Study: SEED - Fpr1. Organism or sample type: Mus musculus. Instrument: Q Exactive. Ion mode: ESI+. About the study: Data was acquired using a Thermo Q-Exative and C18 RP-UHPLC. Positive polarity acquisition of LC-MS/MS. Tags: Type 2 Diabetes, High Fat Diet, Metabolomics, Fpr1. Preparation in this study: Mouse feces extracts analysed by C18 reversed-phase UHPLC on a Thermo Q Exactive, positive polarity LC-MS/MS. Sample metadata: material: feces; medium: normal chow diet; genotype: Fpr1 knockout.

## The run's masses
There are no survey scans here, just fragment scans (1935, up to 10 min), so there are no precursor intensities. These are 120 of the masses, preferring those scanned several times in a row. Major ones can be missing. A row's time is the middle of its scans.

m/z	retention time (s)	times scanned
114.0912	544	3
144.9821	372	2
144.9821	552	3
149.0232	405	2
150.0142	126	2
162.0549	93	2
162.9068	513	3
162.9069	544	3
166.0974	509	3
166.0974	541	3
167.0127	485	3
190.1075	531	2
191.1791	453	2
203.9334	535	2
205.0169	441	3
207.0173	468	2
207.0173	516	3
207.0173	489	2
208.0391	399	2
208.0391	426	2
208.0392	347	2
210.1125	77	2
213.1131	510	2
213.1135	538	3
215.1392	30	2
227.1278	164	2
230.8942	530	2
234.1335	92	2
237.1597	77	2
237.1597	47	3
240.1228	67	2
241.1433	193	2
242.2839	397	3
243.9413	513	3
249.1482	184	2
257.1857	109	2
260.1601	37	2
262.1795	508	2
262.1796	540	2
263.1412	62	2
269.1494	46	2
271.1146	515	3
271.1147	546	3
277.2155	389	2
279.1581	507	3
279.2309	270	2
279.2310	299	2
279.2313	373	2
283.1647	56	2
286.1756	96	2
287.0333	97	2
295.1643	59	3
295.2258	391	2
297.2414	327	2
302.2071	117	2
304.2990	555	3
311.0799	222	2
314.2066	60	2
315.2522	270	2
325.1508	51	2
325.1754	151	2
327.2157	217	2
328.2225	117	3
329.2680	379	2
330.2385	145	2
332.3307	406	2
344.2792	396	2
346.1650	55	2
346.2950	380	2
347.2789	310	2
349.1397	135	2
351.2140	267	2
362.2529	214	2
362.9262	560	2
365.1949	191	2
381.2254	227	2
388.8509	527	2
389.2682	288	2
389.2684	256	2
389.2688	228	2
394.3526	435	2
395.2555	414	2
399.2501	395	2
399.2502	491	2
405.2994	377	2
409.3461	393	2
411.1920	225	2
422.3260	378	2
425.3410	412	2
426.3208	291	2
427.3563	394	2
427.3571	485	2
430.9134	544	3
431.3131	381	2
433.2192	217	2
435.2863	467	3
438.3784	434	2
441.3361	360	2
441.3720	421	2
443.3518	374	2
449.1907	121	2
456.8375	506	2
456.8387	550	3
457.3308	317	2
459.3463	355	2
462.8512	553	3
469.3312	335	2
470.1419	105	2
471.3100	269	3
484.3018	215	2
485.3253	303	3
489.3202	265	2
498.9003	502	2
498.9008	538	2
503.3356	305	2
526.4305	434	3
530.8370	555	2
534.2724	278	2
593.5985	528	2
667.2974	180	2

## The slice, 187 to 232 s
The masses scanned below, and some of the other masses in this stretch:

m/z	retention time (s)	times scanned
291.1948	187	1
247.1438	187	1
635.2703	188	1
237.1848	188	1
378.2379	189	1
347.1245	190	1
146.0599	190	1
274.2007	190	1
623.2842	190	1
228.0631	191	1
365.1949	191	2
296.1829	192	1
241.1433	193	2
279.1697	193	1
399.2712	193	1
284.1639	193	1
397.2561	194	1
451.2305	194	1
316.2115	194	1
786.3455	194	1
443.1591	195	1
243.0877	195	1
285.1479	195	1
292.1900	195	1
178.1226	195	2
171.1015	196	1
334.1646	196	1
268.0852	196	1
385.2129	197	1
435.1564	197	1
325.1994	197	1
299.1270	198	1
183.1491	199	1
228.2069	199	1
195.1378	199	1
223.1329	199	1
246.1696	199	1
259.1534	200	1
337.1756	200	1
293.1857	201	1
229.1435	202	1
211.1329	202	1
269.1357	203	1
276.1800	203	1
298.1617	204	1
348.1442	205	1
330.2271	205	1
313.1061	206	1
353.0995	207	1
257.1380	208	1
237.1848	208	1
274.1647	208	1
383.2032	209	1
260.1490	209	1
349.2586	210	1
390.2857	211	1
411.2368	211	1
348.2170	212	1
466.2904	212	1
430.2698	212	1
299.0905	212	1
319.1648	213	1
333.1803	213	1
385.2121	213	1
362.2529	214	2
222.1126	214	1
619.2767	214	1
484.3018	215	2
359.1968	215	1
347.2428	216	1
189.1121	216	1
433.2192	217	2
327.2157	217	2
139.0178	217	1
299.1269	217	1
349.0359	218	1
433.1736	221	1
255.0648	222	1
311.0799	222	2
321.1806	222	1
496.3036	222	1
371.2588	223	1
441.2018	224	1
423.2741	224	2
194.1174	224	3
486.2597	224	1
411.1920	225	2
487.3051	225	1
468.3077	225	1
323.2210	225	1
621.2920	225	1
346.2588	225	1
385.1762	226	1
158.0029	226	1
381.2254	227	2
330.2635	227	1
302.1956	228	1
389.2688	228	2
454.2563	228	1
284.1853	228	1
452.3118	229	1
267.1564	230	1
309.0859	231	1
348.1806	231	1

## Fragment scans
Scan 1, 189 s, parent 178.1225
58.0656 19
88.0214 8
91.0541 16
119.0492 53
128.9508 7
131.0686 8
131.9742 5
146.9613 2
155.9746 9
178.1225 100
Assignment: The ion is C11H16NO+.
Peak assignments:
  58.0656 C3H8N+ (loss of C8H8O)
  91.0541 C7H7+ (loss of C4H9NO)
  119.0492 C8H7O+ (loss of C3H9N)
  178.1225 precursor
Candidates for C11H16NO [M]+, with the chance of each:
  (2-formylphenyl)methyl-trimethylazanium, C[N+](C)(C)Cc1ccccc1C=O: 0.28
  trimethyl(phenacyl)azanium, C[N+](C)(C)CC(=O)c1ccccc1: 0.17
  (3-formylphenyl)methyl-trimethylazanium, C[N+](C)(C)Cc1cccc(C=O)c1: 0.11
  (4-formylphenyl)methyl-trimethylazanium, C[N+](C)(C)Cc1ccc(C=O)cc1: 0.07
  none of these: 0.37

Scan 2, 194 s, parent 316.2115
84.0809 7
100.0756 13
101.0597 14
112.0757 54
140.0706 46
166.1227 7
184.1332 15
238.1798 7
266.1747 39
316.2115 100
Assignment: C16H30NO5+; most likely C16H29NO5 as [M+H]+. No structure assigned.
Peak assignments:
  84.0809 C5H10N+
  100.0756 C5H10NO+
  101.0597 C5H9O2+
  112.0757 C6H10NO+
  140.0706 C7H10NO2+ (loss of C9H20O3)
  166.1227 C10H16NO+ (loss of C6H14O4)
  184.1332 C10H18NO2+ (loss of C6H12O3)
  238.1798 C14H24NO2+ (loss of C2H6O3)
  266.1747 C15H24NO3+
  316.2115 precursor

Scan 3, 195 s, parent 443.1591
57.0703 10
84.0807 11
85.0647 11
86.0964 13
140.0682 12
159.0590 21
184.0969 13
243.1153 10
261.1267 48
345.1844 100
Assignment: C16H32N2O8PS+; most likely C16H31N2O8PS as [M+H]+. No structure assigned. Likely class: Carboxylic acids and derivatives.
Peak assignments:
  57.0703 C4H9+
  84.0807 C5H10N+
  85.0647 C5H9O+
  86.0964 C5H12N+
  159.0590 C6H11N2OS+
  184.0969 C9H14NO3+
  261.1267 C11H21N2O3S+ (loss of C5H11O5P)
  345.1844 C16H29N2O4S+ (loss of H3PO4)

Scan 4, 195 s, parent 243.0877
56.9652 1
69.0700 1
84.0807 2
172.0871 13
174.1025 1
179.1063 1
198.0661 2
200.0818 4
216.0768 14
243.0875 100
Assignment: lumichrome, C12H10N4O2, [M+H]+, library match (level 2). SMILES c1(O)nc(O)c2nc3cc(C)c(C)cc3nc2n1. Belongs to Organoheterocyclic compounds > Pteridines and derivatives.
Peak assignments:
  172.0871 C10H10N3+ (loss of C2HNO2)
  198.0661 C11H8N3O+ (loss of CH3NO)
  200.0818 C11H10N3O+ (loss of HNCO)
  216.0768 C11H10N3O2+ (loss of HCN)
  243.0875 precursor

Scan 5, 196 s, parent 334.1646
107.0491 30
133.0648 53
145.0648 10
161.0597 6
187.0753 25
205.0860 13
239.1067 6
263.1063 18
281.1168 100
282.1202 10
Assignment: C18H24NO5+; most likely C18H20O5 as [M+NH4]+. No structure assigned.
Peak assignments:
  107.0491 C7H7O+
  133.0648 C9H9O+
  145.0648 C10H9O+ (loss of C8H15NO4)
  161.0597 C10H9O2+ (loss of C8H15NO3)
  187.0753 C12H11O2+ (loss of C6H13NO3)
  205.0860 C12H13O3+ (loss of C6H11NO2)
  239.1067 C16H15O2+
  263.1063 C18H15O2+
  281.1168 C18H17O3+ (loss of 2 H2O + NH3)

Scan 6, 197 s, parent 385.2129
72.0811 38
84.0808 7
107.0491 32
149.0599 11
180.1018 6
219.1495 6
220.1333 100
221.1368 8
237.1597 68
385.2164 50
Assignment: The ion is C22H29N2O4+.
Peak assignments:
  72.0811 C4H10N+
  84.0808 C5H10N+
  107.0491 C7H7O+
  149.0599 C9H9O2+
  180.1018 C10H14NO2+
  219.1495 C13H19N2O+ (loss of C9H10O3)
  220.1333 C13H18NO2+ (loss of C9H11NO2)
  237.1597 C13H21N2O2+ (loss of C9H8O2)
  385.2164 precursor

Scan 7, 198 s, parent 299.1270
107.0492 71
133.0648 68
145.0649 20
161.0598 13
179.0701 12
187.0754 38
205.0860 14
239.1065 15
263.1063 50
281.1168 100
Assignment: Elutes with scan 5, and together they fit one molecule, C18H20O5, as [M+NH4]+ there and [M+H-H2O]+ here. Without that clue: Neutral formula C18H18O4 ([M+H]+); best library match Enterolactone, SMILES O=C1OCC(Cc2cccc(O)c2)C1Cc1cccc(O)c1. Belongs to Furanoid lignans.
Peak assignments:
  107.0492 C7H7O+ (loss of C11H12O3)
  133.0648 C9H9O+ (loss of C9H10O3)
  145.0649 C10H9O+ (loss of C8H10O3)
  161.0598 C10H9O2+ (loss of C8H10O2)
  179.0701 C10H11O3+ (loss of C8H8O)
  187.0754 C12H11O2+ (loss of C6H8O2)
  205.0860 C12H13O3+ (loss of C6H6O)
  239.1065 C16H15O2+ (loss of C2H4O2)
  263.1063 C18H15O2+ (loss of 2 H2O)
  281.1168 C18H17O3+ (loss of H2O)

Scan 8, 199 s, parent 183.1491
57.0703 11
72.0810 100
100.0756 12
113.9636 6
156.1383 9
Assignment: The ion is C10H19N2O+.
Peak assignments:
  57.0703 C4H9+ (loss of C6H10N2O)
  72.0810 C4H10N+ (loss of C6H9NO)
  100.0756 C5H10NO+ (loss of C5H9N)
  156.1383 C9H18NO+ (loss of HCN)

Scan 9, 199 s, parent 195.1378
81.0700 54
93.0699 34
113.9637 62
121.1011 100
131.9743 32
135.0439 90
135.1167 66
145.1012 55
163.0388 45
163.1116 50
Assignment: C12H19O2+; most likely C12H18O2 as [M+H]+. No structure assigned.
Peak assignments:
  81.0700 C6H9+ (loss of C6H10O2)
  93.0699 C7H9+ (loss of C5H10O2)
  121.1011 C9H13+ (loss of C3H6O2)
  135.1167 C10H15+ (loss of C2H4O2)
  145.1012 C11H13+
  163.1116 C11H15O+ (loss of CH4O)

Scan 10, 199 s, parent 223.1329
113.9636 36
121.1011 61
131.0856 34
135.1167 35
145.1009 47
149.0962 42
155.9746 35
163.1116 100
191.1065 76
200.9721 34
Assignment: The ion is C13H19O3+.
Peak assignments:
  121.1011 C9H13+ (loss of C4H6O3)
  131.0856 C10H11+ (loss of C3H8O3)
  135.1167 C10H15+ (loss of C3H4O3)
  145.1009 C11H13+ (loss of C2H6O3)
  149.0962 C10H13O+ (loss of C3H6O2)
  163.1116 C11H15O+ (loss of C2H4O2)
  191.1065 C12H15O2+ (loss of CH4O)

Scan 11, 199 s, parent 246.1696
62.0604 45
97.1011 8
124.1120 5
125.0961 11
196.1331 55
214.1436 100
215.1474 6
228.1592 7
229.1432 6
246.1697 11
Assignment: The ion is C12H24NO4+.
Peak assignments:
  62.0604 C2H8NO+ (loss of C10H16O3)
  97.1011 C7H13+ (loss of C5H11NO4)
  124.1120 C8H14N+ (loss of C4H10O4)
  125.0961 C8H13O+ (loss of C4H11NO3)
  196.1331 C11H18NO2+
  214.1436 C11H20NO3+ (loss of CH4O)
  228.1592 C12H22NO3+ (loss of H2O)
  229.1432 C12H21O4+ (loss of NH3)
  246.1697 precursor

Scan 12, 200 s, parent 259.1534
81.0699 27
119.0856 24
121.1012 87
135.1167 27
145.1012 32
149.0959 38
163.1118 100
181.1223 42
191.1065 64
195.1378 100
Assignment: Best formula C13H22O5 as [M+H]+; not identified further.
Peak assignments:
  81.0699 C6H9+ (loss of C7H14O5)
  119.0856 C9H11+
  121.1012 C9H13+ (loss of C4H10O5)
  135.1167 C10H15+ (loss of C3H8O5)
  145.1012 C11H13+
  149.0959 C10H13O+
  163.1118 C11H15O+
  181.1223 C11H17O2+ (loss of C2H6O3)
  191.1065 C12H15O2+
  195.1378 C12H19O2+ (loss of CH2O2 + H2O)

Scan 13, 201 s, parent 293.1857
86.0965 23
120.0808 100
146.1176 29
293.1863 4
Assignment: C16H25N2O3+; most likely C16H24N2O3 as [M+H]+. No structure assigned. Likely class: Carboxylic acids and derivatives.
Peak assignments:
  86.0965 C5H12N+
  120.0808 C8H10N+ (loss of C8H15NO3)
  146.1176 C7H16NO2+ (loss of C9H9NO)
  293.1863 precursor
Candidates for C16H24N2O3 [M+H]+, with the chance of each:
  COC(=O)C(CC(C)C)NC(=O)C(N)Cc1ccccc1: 0.46
  COC(=O)C(Cc1ccccc1)NC(=O)C(N)CC(C)C: 0.07
  CCC(C)C(NC(=O)C(N)Cc1ccccc1)C(=O)OC (in silico): 0.03
  none of these: 0.44

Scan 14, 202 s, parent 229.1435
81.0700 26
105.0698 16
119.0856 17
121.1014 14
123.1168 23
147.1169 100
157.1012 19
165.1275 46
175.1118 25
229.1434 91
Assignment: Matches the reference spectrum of FA 12:2;O2: C12H20O4, ion [M+H]+. Class: fatty acid.
Peak assignments:
  81.0700 C6H9+ (loss of C6H12O4)
  105.0698 C8H9+
  119.0856 C9H11+
  121.1014 C9H13+ (loss of C3H8O4)
  123.1168 C9H15+ (loss of C3H6O4)
  147.1169 C11H15+
  157.1012 C12H13+
  165.1275 C11H17O+ (loss of CH2O2 + H2O)
  175.1118 C12H15O+ (loss of 3 H2O)
  229.1434 precursor

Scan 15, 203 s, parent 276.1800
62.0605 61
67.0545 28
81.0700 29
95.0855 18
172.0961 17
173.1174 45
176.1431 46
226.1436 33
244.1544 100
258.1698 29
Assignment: C13H26NO5+; most likely C13H25NO5 as [M+H]+. No structure assigned.
Peak assignments:
  62.0605 C2H8NO+
  67.0545 C5H7+
  81.0700 C6H9+ (loss of C7H17NO5)
  95.0855 C7H11+ (loss of C6H15NO5)
  172.0961 C8H14NO3+ (loss of C5H12O2)
  173.1174 C9H17O3+ (loss of C4H9NO2)
  176.1431 C12H18N+
  226.1436 C12H20NO3+
  244.1544 C12H22NO4+ (loss of CH4O)
  258.1698 C13H24NO4+ (loss of H2O)

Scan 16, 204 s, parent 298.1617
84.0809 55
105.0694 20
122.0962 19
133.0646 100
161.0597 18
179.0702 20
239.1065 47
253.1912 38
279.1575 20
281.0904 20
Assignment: Appears at about the same time as scan 15, and the two masses fit one molecule, C13H25NO5, as [M+H]+ there and [M+Na]+ here. From this scan alone: By mass alone: 122.0962 C8H12N+, 105.0694 C8H9+, 84.0809 C5H10N+. Commonly read as 84.0809 (lysine or pipecolate immonium), though other structures fit.

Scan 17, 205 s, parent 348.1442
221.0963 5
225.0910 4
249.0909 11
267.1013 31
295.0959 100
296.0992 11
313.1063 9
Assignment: The ion is C18H22NO6+.
Peak assignments:
  221.0963 C16H13O+
  225.0910 C15H13O2+ (loss of C3H9NO4)
  249.0909 C17H13O2+
  267.1013 C17H15O3+
  295.0959 C18H15O4+ (loss of 2 H2O + NH3)
  313.1063 C18H17O5+ (loss of H2O + NH3)

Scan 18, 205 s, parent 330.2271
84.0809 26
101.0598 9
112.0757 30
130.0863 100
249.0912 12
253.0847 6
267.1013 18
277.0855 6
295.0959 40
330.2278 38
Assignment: C17H32NO5+; most likely C17H31NO5 as [M+H]+. No structure assigned.
Peak assignments:
  84.0809 C5H10N+
  101.0598 C5H9O2+
  112.0757 C6H10NO+
  130.0863 C6H12NO2+
  330.2278 precursor

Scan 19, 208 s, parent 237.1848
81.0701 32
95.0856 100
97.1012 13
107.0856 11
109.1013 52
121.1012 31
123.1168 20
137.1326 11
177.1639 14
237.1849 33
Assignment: C15H25O2+; most likely C15H24O2 as [M+H]+. No structure assigned.
Peak assignments:
  81.0701 C6H9+ (loss of C9H16O2)
  95.0856 C7H11+ (loss of C8H14O2)
  97.1012 C7H13+ (loss of C8H12O2)
  107.0856 C8H11+ (loss of C7H14O2)
  109.1013 C8H13+ (loss of C7H12O2)
  121.1012 C9H13+ (loss of C6H12O2)
  123.1168 C9H15+ (loss of C6H10O2)
  137.1326 C10H17+ (loss of C5H8O2)
  177.1639 C13H21+ (loss of C2H4O2)
  237.1849 precursor

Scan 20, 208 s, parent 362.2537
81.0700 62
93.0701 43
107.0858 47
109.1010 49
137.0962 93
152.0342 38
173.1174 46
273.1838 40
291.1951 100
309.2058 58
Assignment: The ion is C18H36NO6+.
Peak assignments:
  81.0700 C6H9+
  93.0701 C7H9+
  107.0858 C8H11+
  109.1010 C8H13+
  137.0962 C9H13O+
  152.0342 C7H6NO3+
  173.1174 C9H17O3+ (loss of C9H19NO3)
  273.1838 C18H25O2+
  291.1951 C18H27O3+
  309.2058 C18H29O4+ (loss of 2 H2O + NH3)

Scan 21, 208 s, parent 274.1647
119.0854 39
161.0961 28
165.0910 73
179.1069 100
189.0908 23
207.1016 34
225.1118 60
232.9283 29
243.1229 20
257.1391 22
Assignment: C13H24NO5+; most likely C13H20O5 as [M+NH4]+. No structure assigned.
Peak assignments:
  119.0854 C9H11+
  161.0961 C11H13O+
  165.0910 C10H13O2+
  179.1069 C11H15O2+
  189.0908 C12H13O2+
  207.1016 C12H15O3+
  225.1118 C12H17O4+
  243.1229 C12H19O5+ (loss of CH5N)
  257.1391 C13H21O5+ (loss of NH3)
Candidates for C13H20O5 [M+NH4]+, with the chance of each:
  7-methoxy-2,6,11-trioxatricyclo[8.5.0.03,7]pentadecan-5-one, COC12CCC3OCCCCC3OC1CC(=O)O2: 0.06
  COC1CCC2OC3CC(=O)OC3CC(C)C2O1: 0.05
  methyl 7-(3-hydroxy-2,5-dioxocyclopentyl)heptanoate, COC(=O)CCCCCCC1C(=O)CC(O)C1=O: 0.04
  none of these: 0.85

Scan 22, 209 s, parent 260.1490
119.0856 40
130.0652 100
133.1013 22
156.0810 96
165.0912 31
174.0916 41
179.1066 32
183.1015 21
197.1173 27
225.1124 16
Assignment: The ion is C12H22NO5+.
Peak assignments:
  119.0856 C9H11+
  133.1013 C10H13+
  156.0810 C11H10N+
  165.0912 C10H13O2+
  174.0916 C11H12NO+
  179.1066 C11H15O2+
  183.1015 C10H15O3+ (loss of C2H7NO2)
  197.1173 C11H17O3+ (loss of CH5NO2)
  225.1124 C12H17O4+ (loss of H2O + NH3)

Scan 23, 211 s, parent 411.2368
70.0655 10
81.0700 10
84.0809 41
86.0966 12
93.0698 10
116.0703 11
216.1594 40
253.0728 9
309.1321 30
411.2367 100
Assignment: By mass alone: 116.0703 C5H10NO2+, 93.0698 C7H9+, 86.0966 C5H12N+, 84.0809 C5H10N+, 81.0700 C6H9+, 70.0655 C4H8N+. Commonly read as 86.0966 (leucine or isoleucine immonium), 84.0809 (lysine or pipecolate immonium), 70.0655 (proline immonium), though other structures fit.

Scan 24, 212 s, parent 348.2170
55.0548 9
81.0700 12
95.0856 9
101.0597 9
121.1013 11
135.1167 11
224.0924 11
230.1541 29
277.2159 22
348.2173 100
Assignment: The ion is C20H30NO4+.
Peak assignments:
  55.0548 C4H7+
  81.0700 C6H9+
  95.0856 C7H11+
  101.0597 C5H9O2+
  121.1013 C9H13+
  135.1167 C10H15+
  224.0924 C11H14NO4+ (loss of C9H16)
  230.1541 C15H20NO+ (loss of C5H10O3)
  277.2159 C18H29O2+ (loss of C2HNO2)
  348.2173 precursor

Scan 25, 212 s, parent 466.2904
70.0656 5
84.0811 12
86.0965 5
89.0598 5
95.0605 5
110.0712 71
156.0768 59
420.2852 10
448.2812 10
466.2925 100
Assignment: Tentative composition C24H40N3O6+.
Peak assignments:
  70.0656 C4H8N+
  84.0811 C5H10N+
  86.0965 C5H12N+
  95.0605 C5H7N2+
  110.0712 C5H8N3+
  156.0768 C6H10N3O2+
  420.2852 C23H38N3O4+ (loss of CH2O2)
  448.2812 C24H38N3O5+ (loss of H2O)
  466.2925 precursor

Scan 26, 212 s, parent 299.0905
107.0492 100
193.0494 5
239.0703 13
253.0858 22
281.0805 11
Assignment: The ion is C17H15O5+.
Peak assignments:
  107.0492 C7H7O+ (loss of C10H8O4)
  193.0494 C10H9O4+ (loss of C7H6O)
  239.0703 C15H11O3+ (loss of C2H4O2)
  253.0858 C16H13O3+ (loss of CH2O2)
  281.0805 C17H13O4+ (loss of H2O)

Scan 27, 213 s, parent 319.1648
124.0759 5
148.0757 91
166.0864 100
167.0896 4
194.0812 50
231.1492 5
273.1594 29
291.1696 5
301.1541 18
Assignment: C17H23N2O4+; most likely C17H22N2O4 as [M+H]+. No structure assigned.
Peak assignments:
  124.0759 C7H10NO+ (loss of C10H13NO3)
  148.0757 C9H10NO+ (loss of C8H13NO3)
  166.0864 C9H12NO2+ (loss of C8H11NO2)
  194.0812 C10H12NO3+ (loss of C7H11NO)
  231.1492 C14H19N2O+ (loss of C3H4O3)
  273.1594 C16H21N2O2+ (loss of CH2O2)
  291.1696 C16H23N2O3+ (loss of CO)
  301.1541 C17H21N2O3+ (loss of H2O)

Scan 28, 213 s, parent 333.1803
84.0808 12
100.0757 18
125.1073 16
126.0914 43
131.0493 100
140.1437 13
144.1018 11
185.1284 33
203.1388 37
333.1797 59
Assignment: C18H25N2O4+; most likely C18H24N2O4 as [M+H]+. No structure assigned.
Peak assignments:
  84.0808 C5H10N+
  100.0757 C5H10NO+
  125.1073 C7H13N2+
  126.0914 C7H12NO+
  131.0493 C9H7O+
  140.1437 C9H18N+ (loss of C9H7NO4)
  144.1018 C7H14NO2+ (loss of C11H11NO2)
  185.1284 C9H17N2O2+ (loss of C9H8O2)
  203.1388 C9H19N2O3+ (loss of C9H6O)
  333.1797 precursor

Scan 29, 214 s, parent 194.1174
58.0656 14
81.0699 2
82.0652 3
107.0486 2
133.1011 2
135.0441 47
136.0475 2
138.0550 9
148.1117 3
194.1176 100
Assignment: The ion is C11H16NO2+. Possibly formed in the source.
Peak assignments:
  58.0656 C3H8N+ (loss of C8H8O2)
  81.0699 C6H9+ (loss of C5H7NO2)
  82.0652 C5H8N+ (loss of C6H8O2)
  107.0486 C7H7O+ (loss of C4H9NO)
  133.1011 C10H13+ (loss of CH3NO2)
  135.0441 C8H7O2+ (loss of C3H9N)
  138.0550 C7H8NO2+ (loss of C4H8)
  148.1117 C10H14N+ (loss of CH2O2)
  194.1176 precursor

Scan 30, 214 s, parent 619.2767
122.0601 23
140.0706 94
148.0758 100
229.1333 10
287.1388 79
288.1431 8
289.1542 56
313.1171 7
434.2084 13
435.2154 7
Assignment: C33H39N4O8+; most likely C33H38N4O8 as [M+H]+. No structure assigned. Likely class: Tetrapyrroles and derivatives.
Peak assignments:
  122.0601 C7H8NO+
  140.0706 C7H10NO2+
  148.0758 C9H10NO+
  229.1333 C14H17N2O+
  287.1388 C16H19N2O3+
  289.1542 C16H21N2O3+
  313.1171 C17H17N2O4+
  434.2084 C25H28N3O4+ (loss of C8H11NO4)
  435.2154 C27H31O5+ (loss of C6H8N4O3)
Candidates for C33H38N4O8 [M+H]+, with the chance of each:
  C=CC1=C(C)C(Cc2[nH]c(C3c4[nH]c(CC5NC(=O)C(C)=C5CCO)c(C)c4C(=O)C3C(=O)O)c(CCC(=O)O)c2C)NC1=O (in silico): 0.19
  none of these: 0.81

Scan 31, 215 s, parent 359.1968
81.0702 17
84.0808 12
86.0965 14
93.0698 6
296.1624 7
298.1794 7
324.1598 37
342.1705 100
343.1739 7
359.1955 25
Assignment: The ion is C20H27N2O4+.
Peak assignments:
  81.0702 C6H9+
  84.0808 C5H10N+
  86.0965 C5H12N+
  93.0698 C7H9+
  298.1794 C19H24NO2+ (loss of CH3NO2)
  324.1598 C20H22NO3+ (loss of H2O + NH3)
  342.1705 C20H24NO4+ (loss of NH3)
  359.1955 precursor

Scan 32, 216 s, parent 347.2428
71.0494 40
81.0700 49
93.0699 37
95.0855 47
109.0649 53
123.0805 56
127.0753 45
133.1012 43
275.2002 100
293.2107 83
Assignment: C18H35O6+; most likely C18H34O6 as [M+H]+. No structure assigned. Likely class: Fatty Acyls.
Peak assignments:
  71.0494 C4H7O+
  81.0700 C6H9+
  93.0699 C7H9+
  95.0855 C7H11+
  109.0649 C7H9O+
  123.0805 C8H11O+
  127.0753 C7H11O2+
  133.1012 C10H13+
  275.2002 C18H27O2+
  293.2107 C18H29O3+ (loss of 3 H2O)

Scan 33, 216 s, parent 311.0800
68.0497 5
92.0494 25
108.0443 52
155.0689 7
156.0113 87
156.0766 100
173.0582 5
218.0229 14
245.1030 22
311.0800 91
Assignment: Sulfadimethoxine, C12H14N4O4S, [M+H]+, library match (level 2). SMILES c1cc(S(=O)(=O)Nc2cc(OC)nc(OC)n2)ccc1N The spectrum does not separate it from Sulfadoxine (COc1ncnc(NS(=O)(=O)c2ccc(N)cc2)c1OC). Belongs to Benzenoids > Benzene and substituted derivatives.
Peak assignments:
  68.0497 C4H6N+
  92.0494 C6H6N+
  108.0443 C6H6NO+
  156.0113 C6H6NO2S+ (loss of C6H9N3O2)
  156.0766 C6H10N3O2+ (loss of C6H5NO2S)
  218.0229 C6H8N3O4S+ (loss of C6H7N)
  245.1030 C12H13N4O2+ (loss of H2O2S)
  311.0800 precursor

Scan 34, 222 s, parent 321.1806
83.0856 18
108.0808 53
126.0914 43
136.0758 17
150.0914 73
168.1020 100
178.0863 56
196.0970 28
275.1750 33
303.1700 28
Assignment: C17H25N2O4+; most likely C17H24N2O4 as [M+H]+. No structure assigned.
Peak assignments:
  83.0856 C6H11+
  108.0808 C7H10N+
  126.0914 C7H12NO+ (loss of C10H13NO3)
  136.0758 C8H10NO+ (loss of C9H15NO3)
  150.0914 C9H12NO+ (loss of C8H13NO3)
  168.1020 C9H14NO2+ (loss of C8H11NO2)
  178.0863 C10H12NO2+ (loss of C7H13NO2)
  196.0970 C10H14NO3+ (loss of C7H11NO)
  275.1750 C16H23N2O2+ (loss of CH2O2)
  303.1700 C17H23N2O3+ (loss of H2O)

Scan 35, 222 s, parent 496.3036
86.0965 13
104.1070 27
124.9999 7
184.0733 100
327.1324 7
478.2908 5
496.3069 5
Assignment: [M+H]+ of PC 15:0, C23H46NO8P.
Peak assignments:
  86.0965 C5H12N+
  104.1070 C5H14NO+
  124.9999 C2H6O4P+
  184.0733 C5H15NO4P+
  478.2908 C23H45NO7P+ (loss of H2O)
  496.3069 precursor

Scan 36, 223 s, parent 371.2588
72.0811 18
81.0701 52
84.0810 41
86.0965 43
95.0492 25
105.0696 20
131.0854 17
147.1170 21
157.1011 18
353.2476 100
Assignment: Mass differences fit H2O to 353.2476. By mass alone: 157.1011 C12H13+, 147.1170 C11H15+, 131.0854 C10H11+, 105.0696 C8H9+, 95.0492 C6H7O+, 86.0965 C5H12N+, 84.0810 C5H10N+, 81.0701 C6H9+, 72.0811 C4H10N+. Commonly read as 86.0965 (leucine or isoleucine immonium), 84.0810 (lysine or pipecolate immonium), though other structures fit.

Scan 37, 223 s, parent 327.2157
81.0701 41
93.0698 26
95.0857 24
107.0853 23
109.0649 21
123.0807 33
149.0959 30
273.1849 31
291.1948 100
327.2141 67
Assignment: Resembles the [M+H-H2O]+ spectrum of FA 18:2;O3 (m/z 311.2217); the precursor differs by +O. That gives C18H31O5+. Treat the relationship as a lead only.
Peak assignments:
  81.0701 C6H9+
  93.0698 C7H9+
  95.0857 C7H11+
  107.0853 C8H11+
  109.0649 C7H9O+
  123.0807 C8H11O+
  149.0959 C10H13O+ (loss of C8H18O4)
  273.1849 C18H25O2+ (loss of 3 H2O)
  291.1948 C18H27O3+ (loss of 2 H2O)
  327.2141 precursor

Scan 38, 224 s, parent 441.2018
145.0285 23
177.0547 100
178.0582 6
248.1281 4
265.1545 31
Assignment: [M+H]+ of Diferuloyl putrescine (C24H28N2O6); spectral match. COc1cc(C=CC(=O)NCCCCNC(=O)C=Cc2ccc(O)c(OC)c2)ccc1O A positional isomer or stereoisomer could give the same spectrum. (Benzenoids > Phenols).
Peak assignments:
  145.0285 C9H5O2+
  177.0547 C10H9O3+ feruloyl acylium
  248.1281 C14H18NO3+ (loss of C10H11NO3)
  265.1545 C14H21N2O3+ (loss of C10H8O3)

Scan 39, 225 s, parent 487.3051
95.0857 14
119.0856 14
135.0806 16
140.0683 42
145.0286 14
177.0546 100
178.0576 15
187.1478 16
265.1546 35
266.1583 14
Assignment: Tentative composition C29H43O6+. A better scan would help confirm this.
Peak assignments:
  95.0857 C7H11+
  119.0856 C9H11+
  135.0806 C9H11O+
  145.0286 C9H5O2+
  177.0546 C10H9O3+
  187.1478 C14H19+

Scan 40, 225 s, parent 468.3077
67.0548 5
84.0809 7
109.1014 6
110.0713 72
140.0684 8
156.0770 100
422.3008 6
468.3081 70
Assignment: C24H42N3O6+; most likely C24H41N3O6 as [M+H]+. No structure assigned. Likely class: Carboxylic acids and derivatives.
Peak assignments:
  67.0548 C5H7+
  84.0809 C5H10N+
  109.1014 C8H13+
  110.0713 C5H8N3+
  156.0770 C6H10N3O2+
  422.3008 C23H40N3O4+ (loss of CH2O2)
  468.3081 precursor

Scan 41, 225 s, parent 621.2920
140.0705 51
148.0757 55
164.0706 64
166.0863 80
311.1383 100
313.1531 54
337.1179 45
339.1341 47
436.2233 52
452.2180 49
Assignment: C33H41N4O8+; most likely C33H40N4O8 as [M+H]+. No structure assigned. Likely class: Tetrapyrroles and derivatives.
Peak assignments:
  140.0705 C7H10NO2+
  148.0757 C9H10NO+
  164.0706 C9H10NO2+
  166.0863 C9H12NO2+
  311.1383 C18H19N2O3+
  313.1531 C18H21N2O3+
  337.1179 C19H17N2O4+
  339.1341 C19H19N2O4+
  436.2233 C25H30N3O4+ (loss of C8H11NO4)
  452.2180 C25H30N3O5+ (loss of C8H11NO3)

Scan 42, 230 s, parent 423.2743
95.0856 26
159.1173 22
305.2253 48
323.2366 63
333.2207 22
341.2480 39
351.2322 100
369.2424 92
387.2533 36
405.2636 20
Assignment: C24H39O6+; most likely C24H38O6 as [M+H]+. No structure assigned. Likely class: Steroids and steroid derivatives.
Peak assignments:
  95.0856 C7H11+
  159.1173 C12H15+
  305.2253 C23H29+
  323.2366 C23H31O+
  333.2207 C24H29O+
  341.2480 C23H33O2+
  351.2322 C24H31O2+
  369.2424 C24H33O3+ (loss of 3 H2O)
  387.2533 C24H35O4+ (loss of 2 H2O)
  405.2636 C24H37O5+ (loss of H2O)
Candidates for C24H38O6 [M+H]+, with the chance of each:
  CC(CCC(=O)O)C1CCC2C3C(=O)C(O)C4CC(O)CCC4(C)C3CC(O)C12C: 0.09
  CC(CCC(=O)O)C1CCC2C3C(O)CC4CC(O)CCC4(C)C3C(=O)C(O)C12C: 0.08
  none of these: 0.83

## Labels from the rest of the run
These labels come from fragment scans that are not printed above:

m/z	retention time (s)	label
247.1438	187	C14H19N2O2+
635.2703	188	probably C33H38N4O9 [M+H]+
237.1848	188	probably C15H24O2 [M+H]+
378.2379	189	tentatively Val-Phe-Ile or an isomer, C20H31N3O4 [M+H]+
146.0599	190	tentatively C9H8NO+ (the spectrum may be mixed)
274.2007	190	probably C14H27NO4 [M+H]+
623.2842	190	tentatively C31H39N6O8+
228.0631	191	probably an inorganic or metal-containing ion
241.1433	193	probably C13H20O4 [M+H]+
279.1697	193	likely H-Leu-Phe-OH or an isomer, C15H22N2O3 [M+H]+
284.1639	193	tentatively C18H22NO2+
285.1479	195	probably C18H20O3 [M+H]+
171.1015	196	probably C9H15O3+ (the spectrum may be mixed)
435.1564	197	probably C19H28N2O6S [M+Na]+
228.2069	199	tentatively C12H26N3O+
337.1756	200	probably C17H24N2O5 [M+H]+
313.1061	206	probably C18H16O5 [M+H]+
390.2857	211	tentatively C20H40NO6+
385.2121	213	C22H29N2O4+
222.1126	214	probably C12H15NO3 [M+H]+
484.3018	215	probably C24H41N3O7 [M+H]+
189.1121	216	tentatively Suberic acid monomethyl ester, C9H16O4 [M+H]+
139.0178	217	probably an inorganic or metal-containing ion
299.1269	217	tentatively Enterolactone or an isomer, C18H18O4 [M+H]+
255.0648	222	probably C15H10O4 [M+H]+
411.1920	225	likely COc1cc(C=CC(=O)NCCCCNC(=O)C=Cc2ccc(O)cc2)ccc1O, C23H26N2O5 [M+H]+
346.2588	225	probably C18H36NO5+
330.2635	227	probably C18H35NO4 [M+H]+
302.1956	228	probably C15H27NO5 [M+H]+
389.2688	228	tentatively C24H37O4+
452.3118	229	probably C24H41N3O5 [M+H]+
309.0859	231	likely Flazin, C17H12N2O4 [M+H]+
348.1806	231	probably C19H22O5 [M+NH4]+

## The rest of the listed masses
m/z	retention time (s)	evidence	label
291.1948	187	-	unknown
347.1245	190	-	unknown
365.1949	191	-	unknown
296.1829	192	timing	probably [M+Na]+ of the molecule that gives 274.2007 (C14H27NO4)
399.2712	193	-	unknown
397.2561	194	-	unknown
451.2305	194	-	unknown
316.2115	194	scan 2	probably C16H29NO5 [M+H]+
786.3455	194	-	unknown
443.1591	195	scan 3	probably C16H31N2O8PS [M+H]+
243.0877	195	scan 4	putatively lumichrome, C12H10N4O2 [M+H]+
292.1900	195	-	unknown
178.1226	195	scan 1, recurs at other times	C11H16NO+ (perhaps background, or a peak's tail)
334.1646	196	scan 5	probably C18H20O5 [M+NH4]+
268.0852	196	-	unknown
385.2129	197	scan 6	C22H29N2O4+
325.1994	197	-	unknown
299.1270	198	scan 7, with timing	putatively Enterolactone, C18H18O4 [M+H]+, though it may just be [M+H-H2O]+ of the molecule that gives 334.1646 (C18H20O5)
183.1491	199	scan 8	C10H19N2O+
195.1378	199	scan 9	probably C12H18O2 [M+H]+
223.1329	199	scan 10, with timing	probably [M+H-2H2O]+ of the molecule that gives 259.1534 (C13H22O5)
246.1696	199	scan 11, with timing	probably [M+NH4]+ of the molecule that gives 229.1435 (putatively FA 12:2;O2)
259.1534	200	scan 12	probably C13H22O5 [M+H]+
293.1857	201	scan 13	probably C16H24N2O3 [M+H]+
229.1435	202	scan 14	putatively FA 12:2;O2, C12H20O4 [M+H]+
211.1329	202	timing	probably [M+H-H2O]+ of the molecule that gives 229.1435 (putatively FA 12:2;O2)
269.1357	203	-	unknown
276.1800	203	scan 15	probably C13H25NO5 [M+H]+
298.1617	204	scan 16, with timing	probably [M+Na]+ of the molecule that gives 276.1800 (C13H25NO5)
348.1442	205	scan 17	C18H22NO6+
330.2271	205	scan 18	probably C17H31NO5 [M+H]+
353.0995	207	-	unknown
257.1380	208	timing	probably [M+H]+ of the molecule that gives 274.1647 (C13H20O5)
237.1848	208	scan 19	probably C15H24O2 [M+H]+
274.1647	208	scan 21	probably C13H20O5 [M+NH4]+
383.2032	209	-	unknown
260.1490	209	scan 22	C12H22NO5+
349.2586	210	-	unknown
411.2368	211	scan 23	unknown
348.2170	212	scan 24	C20H30NO4+
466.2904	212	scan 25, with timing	probably [M+H-H2O]+ of the molecule that gives 484.3018 (C24H41N3O7)
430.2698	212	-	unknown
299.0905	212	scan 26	C17H15O5+
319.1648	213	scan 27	probably C17H22N2O4 [M+H]+
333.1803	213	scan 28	probably C18H24N2O4 [M+H]+
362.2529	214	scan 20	C18H36NO6+
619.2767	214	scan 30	probably C33H38N4O8 [M+H]+
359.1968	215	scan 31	C20H27N2O4+
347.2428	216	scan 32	probably C18H34O6 [M+H]+
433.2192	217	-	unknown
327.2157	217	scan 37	C18H31O5+
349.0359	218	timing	probably [M+K]+ of the molecule that gives 311.0799 (putatively Sulfadimethoxine or an isomer), often an added standard
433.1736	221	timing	probably [M+Na]+ of the molecule that gives 411.1920 (C23H26N2O5)
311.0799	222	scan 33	putatively Sulfadimethoxine or an isomer, C12H14N4O4S [M+H]+, often an added standard
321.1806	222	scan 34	probably C17H24N2O4 [M+H]+
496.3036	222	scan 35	PC 15:0, C23H46NO8P [M+H]+
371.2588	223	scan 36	unknown
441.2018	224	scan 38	putatively Diferuloyl putrescine, C24H28N2O6 [M+H]+
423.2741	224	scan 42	probably C24H38O6 [M+H]+
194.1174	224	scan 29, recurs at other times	C11H16NO2+ (perhaps background, or a peak's tail)
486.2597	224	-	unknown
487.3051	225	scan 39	tentatively C29H43O6+
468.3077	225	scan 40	probably C24H41N3O6 [M+H]+
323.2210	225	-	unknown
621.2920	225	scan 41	probably C33H40N4O8 [M+H]+
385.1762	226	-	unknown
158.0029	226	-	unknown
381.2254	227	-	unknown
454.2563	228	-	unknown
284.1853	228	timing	probably [M+H-H2O]+ of the molecule that gives 302.1956 (C15H27NO5)
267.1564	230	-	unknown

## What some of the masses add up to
- At 190 s, 2 masses probably come from one molecule, C14H27NO4: 274.2007 [M+H]+ and 296.1829 [M+Na]+.
- At 200 s, 2 masses probably come from one molecule, C13H22O5: 259.1534 [M+H]+ and 223.1329 [M+H-2H2O]+.
- At 202 s, 3 masses probably come from one molecule, putatively FA 12:2;O2 (C12H20O4): 229.1435 [M+H]+, 246.1696 [M+NH4]+ and 211.1329 [M+H-H2O]+.
- At 203 s, 2 masses probably come from one molecule, C13H25NO5: 276.1800 [M+H]+ and 298.1617 [M+Na]+.
- At 208 s, 2 masses probably come from one molecule, C13H20O5: 274.1647 [M+NH4]+ and 257.1380 [M+H]+.
- At 215 s, 2 masses probably come from one molecule, C24H41N3O7: 484.3018 [M+H]+ and 466.2904 [M+H-H2O]+.
- At 222 s, 2 masses probably come from one molecule, putatively Sulfadimethoxine or an isomer (C12H14N4O4S), often an added standard: 311.0799 [M+H]+ and 349.0359 [M+K]+.
- At 225 s, 2 masses probably come from one molecule, likely COc1cc(C=CC(=O)NCCCCNC(=O)C=Cc2ccc(O)cc2)ccc1O (C23H26N2O5): 411.1920 [M+H]+ and 433.1736 [M+Na]+.
- At 228 s, 2 masses probably come from one molecule, C15H27NO5: 302.1956 [M+H]+ and 284.1853 [M+H-H2O]+.